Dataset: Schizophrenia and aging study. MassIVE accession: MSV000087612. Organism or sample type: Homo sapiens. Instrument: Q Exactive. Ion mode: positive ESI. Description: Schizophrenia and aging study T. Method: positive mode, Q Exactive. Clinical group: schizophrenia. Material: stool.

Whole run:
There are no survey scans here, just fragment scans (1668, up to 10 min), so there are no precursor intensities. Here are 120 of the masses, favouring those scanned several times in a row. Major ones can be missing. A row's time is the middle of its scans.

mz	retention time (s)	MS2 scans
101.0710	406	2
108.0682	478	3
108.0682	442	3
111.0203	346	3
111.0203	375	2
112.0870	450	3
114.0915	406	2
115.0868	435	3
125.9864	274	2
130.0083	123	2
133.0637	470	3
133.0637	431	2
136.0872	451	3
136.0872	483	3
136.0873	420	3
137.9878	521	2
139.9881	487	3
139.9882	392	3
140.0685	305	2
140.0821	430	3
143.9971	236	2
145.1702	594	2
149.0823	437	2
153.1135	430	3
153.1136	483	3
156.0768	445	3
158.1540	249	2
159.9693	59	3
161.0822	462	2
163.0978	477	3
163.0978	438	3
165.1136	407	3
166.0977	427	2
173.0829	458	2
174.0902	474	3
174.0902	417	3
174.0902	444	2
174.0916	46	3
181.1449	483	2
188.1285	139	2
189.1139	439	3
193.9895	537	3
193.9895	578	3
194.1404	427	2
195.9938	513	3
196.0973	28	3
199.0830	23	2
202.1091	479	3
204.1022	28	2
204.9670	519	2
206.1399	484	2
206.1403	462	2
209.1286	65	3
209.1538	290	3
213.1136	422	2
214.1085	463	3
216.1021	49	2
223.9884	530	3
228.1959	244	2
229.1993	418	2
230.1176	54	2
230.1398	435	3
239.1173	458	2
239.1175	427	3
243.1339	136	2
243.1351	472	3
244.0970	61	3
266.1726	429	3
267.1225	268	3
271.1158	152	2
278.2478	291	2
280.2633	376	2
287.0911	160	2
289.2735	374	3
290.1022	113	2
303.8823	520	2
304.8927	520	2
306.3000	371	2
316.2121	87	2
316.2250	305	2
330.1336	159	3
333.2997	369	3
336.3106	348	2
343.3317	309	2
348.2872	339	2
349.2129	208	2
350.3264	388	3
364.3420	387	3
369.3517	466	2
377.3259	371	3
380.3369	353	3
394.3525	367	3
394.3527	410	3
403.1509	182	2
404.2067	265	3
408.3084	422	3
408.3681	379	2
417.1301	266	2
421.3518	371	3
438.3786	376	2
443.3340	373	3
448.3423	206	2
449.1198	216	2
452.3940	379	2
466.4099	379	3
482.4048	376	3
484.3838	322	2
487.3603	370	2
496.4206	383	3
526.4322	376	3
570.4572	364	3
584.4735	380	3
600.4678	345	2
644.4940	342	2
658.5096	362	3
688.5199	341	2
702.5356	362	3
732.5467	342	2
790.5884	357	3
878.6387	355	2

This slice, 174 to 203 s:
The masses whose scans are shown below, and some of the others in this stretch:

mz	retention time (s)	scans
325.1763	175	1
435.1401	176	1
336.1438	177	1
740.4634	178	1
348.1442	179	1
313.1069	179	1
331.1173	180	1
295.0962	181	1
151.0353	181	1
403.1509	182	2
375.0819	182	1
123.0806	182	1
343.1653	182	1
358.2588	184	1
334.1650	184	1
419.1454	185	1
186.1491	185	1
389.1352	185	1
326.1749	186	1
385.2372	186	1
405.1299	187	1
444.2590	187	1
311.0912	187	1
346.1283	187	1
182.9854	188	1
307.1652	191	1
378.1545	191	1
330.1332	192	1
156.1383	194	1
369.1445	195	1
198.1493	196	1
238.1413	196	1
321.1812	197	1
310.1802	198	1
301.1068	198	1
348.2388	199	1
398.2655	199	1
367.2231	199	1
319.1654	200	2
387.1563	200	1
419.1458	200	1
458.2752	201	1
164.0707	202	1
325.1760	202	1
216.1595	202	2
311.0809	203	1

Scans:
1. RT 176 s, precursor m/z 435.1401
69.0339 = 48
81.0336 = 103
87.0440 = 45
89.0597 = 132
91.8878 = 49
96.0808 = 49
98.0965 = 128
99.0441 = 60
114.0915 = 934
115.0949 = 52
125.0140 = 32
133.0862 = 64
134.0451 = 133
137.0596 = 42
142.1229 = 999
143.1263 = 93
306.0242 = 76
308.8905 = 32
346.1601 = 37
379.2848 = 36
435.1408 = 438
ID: Best ion formula, uncertain: C21H27N2O4S2+.
Peaks:
  69.0339 = C4H5O+
  81.0336 = C5H5O+
  87.0440 = C4H7O2+
  96.0808 = C6H10N+
  98.0965 = C6H12N+
  99.0441 = C5H7O2+
  114.0915 = C6H12NO+
  134.0451 = C4H8NO4+
  137.0596 = C8H9O2+
  142.1229 = C8H16NO+
  435.1408 = C21H27N2O4S2+ (precursor)
Possible structures for C21H26N2O4S2 [M+H]+ (probability):
  CN1CC(O)CCC1CCN1c2ccccc2S(=O)c2cc(O)c(S(C)=O)cc21 (in silico) (0.20)
  none of these (0.80)

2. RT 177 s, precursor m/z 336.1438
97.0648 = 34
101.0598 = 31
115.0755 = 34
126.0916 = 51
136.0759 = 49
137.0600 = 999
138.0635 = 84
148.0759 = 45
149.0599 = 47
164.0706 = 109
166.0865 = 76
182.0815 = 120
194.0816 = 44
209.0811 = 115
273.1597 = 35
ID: Ion C17H22NO6+, likely [M+H]+ of C17H21NO6; structure open.
Peaks:
  126.0916 = C7H12NO+
  136.0759 = C8H10NO+
  137.0600 = C8H9O2+
  148.0759 = C9H10NO+
  149.0599 = C9H9O2+
  164.0706 = C9H10NO2+
  166.0865 = C9H12NO2+
  182.0815 = C9H12NO3+
  194.0816 = C10H12NO3+
  209.0811 = C11H13O4+

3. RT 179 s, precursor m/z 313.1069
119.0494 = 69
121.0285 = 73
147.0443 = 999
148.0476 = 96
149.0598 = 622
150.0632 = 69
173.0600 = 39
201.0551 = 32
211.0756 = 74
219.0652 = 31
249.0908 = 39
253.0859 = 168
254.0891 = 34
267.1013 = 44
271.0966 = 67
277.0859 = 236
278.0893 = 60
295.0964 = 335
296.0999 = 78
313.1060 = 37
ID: Ion formula C18H17O5+; adduct and structure open.
Peaks:
  119.0494 = C8H7O+
  121.0285 = C7H5O2+
  147.0443 = C9H7O2+
  149.0598 = C9H9O2+
  211.0756 = C14H11O2+
  253.0859 = C16H13O3+
  267.1013 = C17H15O3+
  271.0966 = C16H15O4+
  277.0859 = C18H13O3+
  295.0964 = C18H15O4+
  313.1060 = C18H17O5+ (precursor)

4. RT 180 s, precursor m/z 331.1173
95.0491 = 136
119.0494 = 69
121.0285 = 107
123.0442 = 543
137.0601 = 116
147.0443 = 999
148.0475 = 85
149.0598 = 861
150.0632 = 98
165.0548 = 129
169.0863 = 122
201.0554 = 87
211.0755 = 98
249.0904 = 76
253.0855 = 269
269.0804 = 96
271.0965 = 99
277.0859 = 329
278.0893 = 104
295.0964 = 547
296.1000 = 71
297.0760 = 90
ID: Ion C18H19O6+, likely [M+H]+ of C18H18O6; structure open.
Peaks:
  95.0491 = C6H7O+
  119.0494 = C8H7O+
  121.0285 = C7H5O2+
  123.0442 = C7H7O2+
  137.0601 = C8H9O2+
  147.0443 = C9H7O2+
  149.0598 = C9H9O2+
  165.0548 = C9H9O3+
  169.0863 = C9H13O3+
  201.0554 = C12H9O3+
  211.0755 = C14H11O2+
  249.0904 = C17H13O2+
  253.0855 = C16H13O3+
  269.0804 = C16H13O4+
  271.0965 = C16H15O4+
  277.0859 = C18H13O3+
  295.0964 = C18H15O4+
  297.0760 = C17H13O5+

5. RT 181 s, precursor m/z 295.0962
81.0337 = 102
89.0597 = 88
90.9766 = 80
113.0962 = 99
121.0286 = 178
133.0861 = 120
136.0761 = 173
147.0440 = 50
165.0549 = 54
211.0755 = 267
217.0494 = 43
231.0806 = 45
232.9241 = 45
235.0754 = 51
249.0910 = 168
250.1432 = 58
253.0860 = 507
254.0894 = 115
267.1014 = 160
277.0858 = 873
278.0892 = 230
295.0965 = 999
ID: Elutes with scan 4, and the two masses fit one molecule, C18H18O6, as [M+H]+ there and [M+H-2H2O]+ here. That would make the ion C18H15O4+.
Peaks:
  81.0337 = C5H5O+
  121.0286 = C7H5O2+
  147.0440 = C9H7O2+
  165.0549 = C9H9O3+
  211.0755 = C14H11O2+
  217.0494 = C12H9O4+
  231.0806 = C17H11O+
  235.0754 = C16H11O2+
  249.0910 = C17H13O2+
  253.0860 = C16H13O3+
  267.1014 = C17H15O3+
  277.0858 = C18H13O3+
  295.0965 = C18H15O4+ (precursor)

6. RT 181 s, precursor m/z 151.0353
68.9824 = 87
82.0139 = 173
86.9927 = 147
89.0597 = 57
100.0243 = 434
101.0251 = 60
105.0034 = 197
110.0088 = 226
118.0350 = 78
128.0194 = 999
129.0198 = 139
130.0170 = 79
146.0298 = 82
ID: Likely magnesium adduct ion: MgC5H7N2O2+.

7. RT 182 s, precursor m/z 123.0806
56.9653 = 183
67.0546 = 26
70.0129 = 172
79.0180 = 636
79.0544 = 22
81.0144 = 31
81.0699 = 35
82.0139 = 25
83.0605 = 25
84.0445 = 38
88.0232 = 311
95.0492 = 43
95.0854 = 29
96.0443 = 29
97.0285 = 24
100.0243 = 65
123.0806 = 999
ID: Ion C8H11O+, likely [M+H]+ of C8H10O; structure open.

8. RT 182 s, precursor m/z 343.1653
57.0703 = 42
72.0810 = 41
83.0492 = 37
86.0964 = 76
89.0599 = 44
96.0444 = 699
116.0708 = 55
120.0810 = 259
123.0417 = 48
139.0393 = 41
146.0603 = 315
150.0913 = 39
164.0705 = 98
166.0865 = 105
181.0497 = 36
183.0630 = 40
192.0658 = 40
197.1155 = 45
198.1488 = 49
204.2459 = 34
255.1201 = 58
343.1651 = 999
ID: Ion C19H23N2O4+, likely [M+H]+ of C19H22N2O4; structure open. Class: Carboxylic acids and derivatives.
Peaks:
  57.0703 = C4H9+
  72.0810 = C4H10N+
  83.0492 = C5H7O+
  86.0964 = C5H12N+
  96.0444 = C5H6NO+
  116.0708 = C5H10NO2+
  120.0810 = C8H10N+
  139.0393 = C7H7O3+
  146.0603 = C9H8NO+
  150.0913 = C9H12NO+
  164.0705 = C9H10NO2+
  166.0865 = C9H12NO2+
  181.0497 = C9H9O4+
  192.0658 = C10H10NO3+
  343.1651 = C19H23N2O4+ (precursor)

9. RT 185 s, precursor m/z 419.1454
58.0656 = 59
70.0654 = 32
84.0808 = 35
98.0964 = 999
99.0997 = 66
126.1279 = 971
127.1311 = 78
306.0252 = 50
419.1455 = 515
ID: Best ion formula, uncertain: C21H27N2O3S2+. Class: Benzothiazines.
Peaks:
  58.0656 = C3H8N+
  98.0964 = C6H12N+
  126.1279 = C8H16N+
  306.0252 = C14H12NO3S2+
  419.1455 = C21H27N2O3S2+ (precursor)
Possible structures for C21H26N2O3S2 [M+H]+ (probability):
  CN1CCCCC1CCN1c2ccccc2S(=O)c2ccc(S(C)(=O)=O)cc21 (0.11)
  none of these (0.89)

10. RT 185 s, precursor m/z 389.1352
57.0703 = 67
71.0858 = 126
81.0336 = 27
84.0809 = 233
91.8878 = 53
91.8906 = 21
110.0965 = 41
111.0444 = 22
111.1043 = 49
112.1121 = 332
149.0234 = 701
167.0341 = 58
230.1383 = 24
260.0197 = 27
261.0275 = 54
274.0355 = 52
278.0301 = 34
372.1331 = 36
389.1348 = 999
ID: Tentative formulas, best first: C19H21N2O7+ 0.21. By mass alone: 112.1121 C7H14N+, 110.0965 C7H12N+, 84.0809 C5H10N+, 71.0858 C5H11+, 57.0703 C4H9+. Often a marker: 84.0809 (lysine or pipecolate immonium); isomers are possible.

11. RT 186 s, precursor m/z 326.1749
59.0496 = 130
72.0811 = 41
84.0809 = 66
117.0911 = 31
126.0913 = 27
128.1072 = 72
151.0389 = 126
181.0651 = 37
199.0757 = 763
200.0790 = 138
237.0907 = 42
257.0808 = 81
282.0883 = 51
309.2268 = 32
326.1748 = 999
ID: Ion formula C20H24NO3+; adduct and structure open. Class: Benzene and substituted derivatives.
Peaks:
  59.0496 = C3H7O+
  72.0811 = C4H10N+
  84.0809 = C5H10N+
  117.0911 = C6H13O2+
  128.1072 = C7H14NO+
  151.0389 = C8H7O3+
  181.0651 = C13H9O+
  199.0757 = C13H11O2+
  237.0907 = C16H13O2+
  326.1748 = C20H24NO3+ (precursor)

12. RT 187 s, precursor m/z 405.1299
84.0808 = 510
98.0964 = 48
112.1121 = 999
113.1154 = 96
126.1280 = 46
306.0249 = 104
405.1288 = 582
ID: Ion C20H25N2O3S2+, likely [M+H]+ of C20H24N2O3S2; structure open.
Peaks:
  84.0808 = C5H10N+
  98.0964 = C6H12N+
  112.1121 = C7H14N+
  126.1280 = C8H16N+
  306.0249 = C14H12NO3S2+
  405.1288 = C20H25N2O3S2+ (precursor)
Possible structures for C20H24N2O3S2 [M+H]+ (probability):
  CS(=O)(=O)c1ccc2c(c1)N(CCC1CCCCN1)c1ccccc1S2=O (0.12)
  CS(=O)(=O)c1ccc2c(c1)N(CCC1CCCCN1)c1c(O)cccc1S2 (in silico) (0.07)
  CS(=O)c1ccc2c(c1)N(CCC1CCCCN1)c1cccc(O)c1S2=O (in silico) (0.03)
  none of these (0.78)

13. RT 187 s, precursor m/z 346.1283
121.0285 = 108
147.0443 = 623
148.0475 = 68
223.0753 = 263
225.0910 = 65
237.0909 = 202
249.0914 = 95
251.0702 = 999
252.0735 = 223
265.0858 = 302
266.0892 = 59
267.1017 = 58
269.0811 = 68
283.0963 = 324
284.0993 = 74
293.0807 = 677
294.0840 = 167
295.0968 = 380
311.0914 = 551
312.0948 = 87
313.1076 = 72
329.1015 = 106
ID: Ion formula C18H20NO6+; adduct and structure open.
Peaks:
  121.0285 = C7H5O2+
  147.0443 = C9H7O2+
  223.0753 = C15H11O2+
  225.0910 = C15H13O2+
  237.0909 = C16H13O2+
  249.0914 = C17H13O2+
  251.0702 = C16H11O3+
  265.0858 = C17H13O3+
  267.1017 = C17H15O3+
  269.0811 = C16H13O4+
  283.0963 = C17H15O4+
  293.0807 = C18H13O4+
  311.0914 = C18H15O5+
  329.1015 = C18H17O6+

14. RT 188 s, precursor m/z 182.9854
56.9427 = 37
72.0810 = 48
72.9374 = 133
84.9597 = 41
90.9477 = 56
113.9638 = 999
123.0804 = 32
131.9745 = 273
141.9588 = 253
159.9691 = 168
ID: Likely inorganic or metal-containing ion.

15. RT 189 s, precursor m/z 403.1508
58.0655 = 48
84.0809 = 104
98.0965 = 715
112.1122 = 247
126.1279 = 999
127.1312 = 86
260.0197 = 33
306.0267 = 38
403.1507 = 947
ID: Ion C21H27N2O2S2+, likely [M+H]+ of C21H26N2O2S2; structure open. Class: Benzothiazines.
Peaks:
  58.0655 = C3H8N+
  84.0809 = C5H10N+
  98.0965 = C6H12N+
  112.1122 = C7H14N+
  126.1279 = C8H16N+
  403.1507 = C21H27N2O2S2+ (precursor)
Possible structures for C21H26N2O2S2 [M+H]+ (probability):
  Sulforidazine, CN1CCCCC1CCN1c2ccccc2Sc2ccc(S(C)(=O)=O)cc21 (0.21)
  CN1CCCCC1CCN1c2ccccc2S(=O)c2ccc(S(C)=O)cc21 (0.05)
  none of these (0.74)

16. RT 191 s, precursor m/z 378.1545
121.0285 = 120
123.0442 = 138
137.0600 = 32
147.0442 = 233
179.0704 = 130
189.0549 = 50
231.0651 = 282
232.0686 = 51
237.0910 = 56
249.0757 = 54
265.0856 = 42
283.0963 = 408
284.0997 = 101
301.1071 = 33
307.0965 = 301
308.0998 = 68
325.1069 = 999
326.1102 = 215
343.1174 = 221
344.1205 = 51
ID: Ion C19H24NO7+, likely [M+NH4]+ of C19H20O7; structure open.
Peaks:
  121.0285 = C7H5O2+
  123.0442 = C7H7O2+
  147.0442 = C9H7O2+
  179.0704 = C10H11O3+
  189.0549 = C11H9O3+
  231.0651 = C13H11O4+
  237.0910 = C16H13O2+
  249.0757 = C13H13O5+
  265.0856 = C17H13O3+
  283.0963 = C17H15O4+
  307.0965 = C19H15O4+
  325.1069 = C19H17O5+
  343.1174 = C19H19O6+

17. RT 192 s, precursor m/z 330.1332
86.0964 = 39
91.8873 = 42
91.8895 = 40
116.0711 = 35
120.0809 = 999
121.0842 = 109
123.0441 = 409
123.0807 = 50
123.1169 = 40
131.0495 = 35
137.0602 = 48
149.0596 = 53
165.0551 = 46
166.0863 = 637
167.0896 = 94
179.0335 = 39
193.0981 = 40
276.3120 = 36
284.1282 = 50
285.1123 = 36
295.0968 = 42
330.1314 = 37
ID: Ion C18H20NO5+, likely [M+H]+ of C18H19NO5; structure open. Class: Carboxylic acids and derivatives.
Peaks:
  120.0809 = C8H10N+
  123.0441 = C7H7O2+
  123.0807 = C8H11O+
  137.0602 = C8H9O2+
  149.0596 = C9H9O2+
  165.0551 = C9H9O3+
  166.0863 = C9H12NO2+
  284.1282 = C17H18NO3+
  295.0968 = C18H15O4+
  330.1314 = C18H20NO5+ (precursor)
Possible structures for C18H19NO5 [M+H]+ (probability):
  O=C(CCc1ccc(O)c(O)c1)NC(Cc1ccccc1)C(=O)O (in silico) (0.19)
  none of these (0.81)

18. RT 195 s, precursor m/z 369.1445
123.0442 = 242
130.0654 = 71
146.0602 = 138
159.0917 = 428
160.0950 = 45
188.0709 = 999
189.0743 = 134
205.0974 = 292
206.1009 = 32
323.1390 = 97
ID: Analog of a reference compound (O=C(CCc1ccccc1)NC(Cc1c[nH]c2ccccc12)C(=O)O); mass difference +31.9898, +O2. Formula C20H20N2O5, [M+H]+. Reads as two more oxygens. The scaffold is a hypothesis.
Peaks:
  123.0442 = C7H7O2+
  130.0654 = C9H8N+
  146.0602 = C9H8NO+
  159.0917 = C10H11N2+
  188.0709 = C11H10NO2+
  205.0974 = C11H13N2O2+
  323.1390 = C19H19N2O3+

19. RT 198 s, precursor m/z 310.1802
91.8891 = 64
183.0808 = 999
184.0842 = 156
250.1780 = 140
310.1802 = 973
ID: Ion formula C20H24NO2+; adduct and structure open. Class: Benzene and substituted derivatives.
Peaks:
  183.0808 = C13H11O+
  310.1802 = C20H24NO2+ (precursor)

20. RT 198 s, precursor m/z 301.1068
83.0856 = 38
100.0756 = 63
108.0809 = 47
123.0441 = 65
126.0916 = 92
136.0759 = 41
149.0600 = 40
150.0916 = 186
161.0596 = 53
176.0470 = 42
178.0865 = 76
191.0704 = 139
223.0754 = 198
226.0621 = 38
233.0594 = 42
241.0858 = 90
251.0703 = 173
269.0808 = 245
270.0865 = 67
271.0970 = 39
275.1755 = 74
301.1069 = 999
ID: Mass differences fit CH2O to 271.0970, CH4O to 269.0808, C2H4O2 to 241.0858. By mass alone: 150.0916 C9H12NO+, 136.0759 C8H10NO+, 126.0916 C7H12NO+, 123.0441 C7H7O2+, 108.0809 C7H10N+, 100.0756 C5H10NO+, 83.0856 C6H11+. Often a marker: 136.0759 (tyrosine immonium); isomers are possible.

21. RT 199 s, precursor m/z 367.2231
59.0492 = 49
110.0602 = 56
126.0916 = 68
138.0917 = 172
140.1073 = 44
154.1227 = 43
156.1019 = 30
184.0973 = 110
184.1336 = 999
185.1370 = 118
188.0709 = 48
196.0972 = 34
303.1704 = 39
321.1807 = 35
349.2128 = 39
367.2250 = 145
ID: Ion C19H31N2O5+; neutral C19H30N2O5, RDBE 6; structure open.
Peaks:
  59.0492 = C3H7O+
  110.0602 = C6H8NO+
  126.0916 = C7H12NO+
  138.0917 = C8H12NO+
  140.1073 = C8H14NO+
  154.1227 = C9H16NO+
  184.0973 = C9H14NO3+
  184.1336 = C10H18NO2+
  188.0709 = C11H10NO2+
  367.2250 = C19H31N2O5+ (precursor)

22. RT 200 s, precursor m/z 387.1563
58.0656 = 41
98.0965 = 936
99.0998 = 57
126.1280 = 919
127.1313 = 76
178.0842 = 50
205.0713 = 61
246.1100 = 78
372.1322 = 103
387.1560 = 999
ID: Ion C21H27N2OS2+, likely [M+H]+ of C21H26N2OS2; structure open. Class: Benzothiazines.
Peaks:
  58.0656 = C3H8N+
  98.0965 = C6H12N+
  126.1280 = C8H16N+
  205.0713 = C9H17OS2+
  372.1322 = C20H24N2OS2+•
  387.1560 = C21H27N2OS2+ (precursor)

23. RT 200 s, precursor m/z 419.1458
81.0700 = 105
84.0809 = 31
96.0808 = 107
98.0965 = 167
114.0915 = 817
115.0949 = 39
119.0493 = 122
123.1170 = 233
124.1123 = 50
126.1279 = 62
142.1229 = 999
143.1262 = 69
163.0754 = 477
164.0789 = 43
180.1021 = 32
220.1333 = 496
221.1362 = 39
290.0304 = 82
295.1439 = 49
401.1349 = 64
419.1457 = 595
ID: Ion C21H27N2O3S2+, likely [M+H]+ of C21H26N2O3S2; structure open. Class: Benzothiazines.
Peaks:
  81.0700 = C6H9+
  96.0808 = C6H10N+
  98.0965 = C6H12N+
  114.0915 = C6H12NO+
  119.0493 = C8H7O+
  123.1170 = C9H15+
  124.1123 = C8H14N+
  126.1279 = C8H16N+
  142.1229 = C8H16NO+
  163.0754 = C10H11O2+
  220.1333 = C13H18NO2+
  290.0304 = C14H12NO2S2+
  295.1439 = C18H19N2O2+
  401.1349 = C21H25N2O2S2+
  419.1457 = C21H27N2O3S2+ (precursor)

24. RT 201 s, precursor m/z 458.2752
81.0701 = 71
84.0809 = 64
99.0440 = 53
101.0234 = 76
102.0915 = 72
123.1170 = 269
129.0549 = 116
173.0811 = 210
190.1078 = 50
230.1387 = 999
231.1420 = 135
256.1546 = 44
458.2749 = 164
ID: Ion C23H40NO8+, likely [M+H]+ of C23H39NO8; structure open. Class: Carboxylic acids and derivatives.
Peaks:
  81.0701 = C6H9+
  84.0809 = C5H10N+
  99.0440 = C5H7O2+
  101.0234 = C4H5O3+
  102.0915 = C5H12NO+
  123.1170 = C9H15+
  129.0549 = C6H9O3+
  173.0811 = C8H13O4+
  190.1078 = C8H16NO4+
  230.1387 = C11H20NO4+
  256.1546 = C13H22NO4+
  458.2749 = C23H40NO8+ (precursor)
Possible structures for C23H39NO8 [M+H]+ (probability):
  CCOC(=O)CCC(=O)OCCN1C(C)(C)CC(OC(=O)CCC(=O)OCC)CC1(C)C (in silico) (0.22)
  none of these (0.78)

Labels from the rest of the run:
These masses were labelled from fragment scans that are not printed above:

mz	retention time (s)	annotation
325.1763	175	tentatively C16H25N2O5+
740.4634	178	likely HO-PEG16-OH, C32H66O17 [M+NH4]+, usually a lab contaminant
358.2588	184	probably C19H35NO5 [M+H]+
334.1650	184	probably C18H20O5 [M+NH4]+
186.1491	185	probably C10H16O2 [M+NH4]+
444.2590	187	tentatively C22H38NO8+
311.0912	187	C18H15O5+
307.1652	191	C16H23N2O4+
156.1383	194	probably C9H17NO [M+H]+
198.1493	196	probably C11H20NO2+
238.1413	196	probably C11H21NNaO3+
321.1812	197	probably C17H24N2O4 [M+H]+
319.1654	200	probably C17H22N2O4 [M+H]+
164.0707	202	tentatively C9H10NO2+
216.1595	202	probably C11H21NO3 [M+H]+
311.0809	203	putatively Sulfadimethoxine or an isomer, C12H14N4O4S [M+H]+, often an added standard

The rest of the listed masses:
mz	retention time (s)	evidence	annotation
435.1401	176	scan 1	tentatively C21H27N2O4S2+
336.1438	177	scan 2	probably C17H21NO6 [M+H]+
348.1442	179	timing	probably [M+NH4]+ of the molecule that gives 331.1173 (C18H18O6)
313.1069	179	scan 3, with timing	probably [M+H-H2O]+ of the molecule that gives 331.1173 (C18H18O6)
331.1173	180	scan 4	probably C18H18O6 [M+H]+
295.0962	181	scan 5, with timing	probably [M+H-2H2O]+ of the molecule that gives 331.1173 (C18H18O6)
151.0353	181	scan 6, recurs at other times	probably a magnesium adduct ion (perhaps background, or a peak's tail)
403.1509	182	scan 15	probably C21H26N2O2S2 [M+H]+
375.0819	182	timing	probably [M+2Na-H]+ of the molecule that gives 331.1173 (C18H18O6)
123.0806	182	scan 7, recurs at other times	probably C8H10O [M+H]+ (perhaps background, or a peak's tail)
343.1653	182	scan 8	probably C19H22N2O4 [M+H]+
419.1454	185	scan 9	tentatively C21H27N2O3S2+
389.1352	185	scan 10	not assigned
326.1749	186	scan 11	C20H24NO3+
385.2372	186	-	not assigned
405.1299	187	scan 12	probably C20H24N2O3S2 [M+H]+
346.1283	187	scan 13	C18H20NO6+
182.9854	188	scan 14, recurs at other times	probably an inorganic or metal-containing ion (perhaps background, or a peak's tail)
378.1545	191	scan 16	probably C19H20O7 [M+NH4]+
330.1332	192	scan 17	probably C18H19NO5 [M+H]+
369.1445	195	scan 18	probably C20H20N2O5 [M+H]+
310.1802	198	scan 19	C20H24NO2+
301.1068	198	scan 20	not assigned
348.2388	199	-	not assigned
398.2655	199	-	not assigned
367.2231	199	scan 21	C19H31N2O5+
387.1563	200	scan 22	probably C21H26N2OS2 [M+H]+
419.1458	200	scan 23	probably C21H26N2O3S2 [M+H]+
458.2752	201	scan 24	probably C23H39NO8 [M+H]+
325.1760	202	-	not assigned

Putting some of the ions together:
- At 180 s, 5 masses probably come from one molecule, C18H18O6: 331.1173 [M+H]+, 348.1442 [M+NH4]+, 313.1069 [M+H-H2O]+, 295.0962 [M+H-2H2O]+ and 375.0819 [M+2Na-H]+.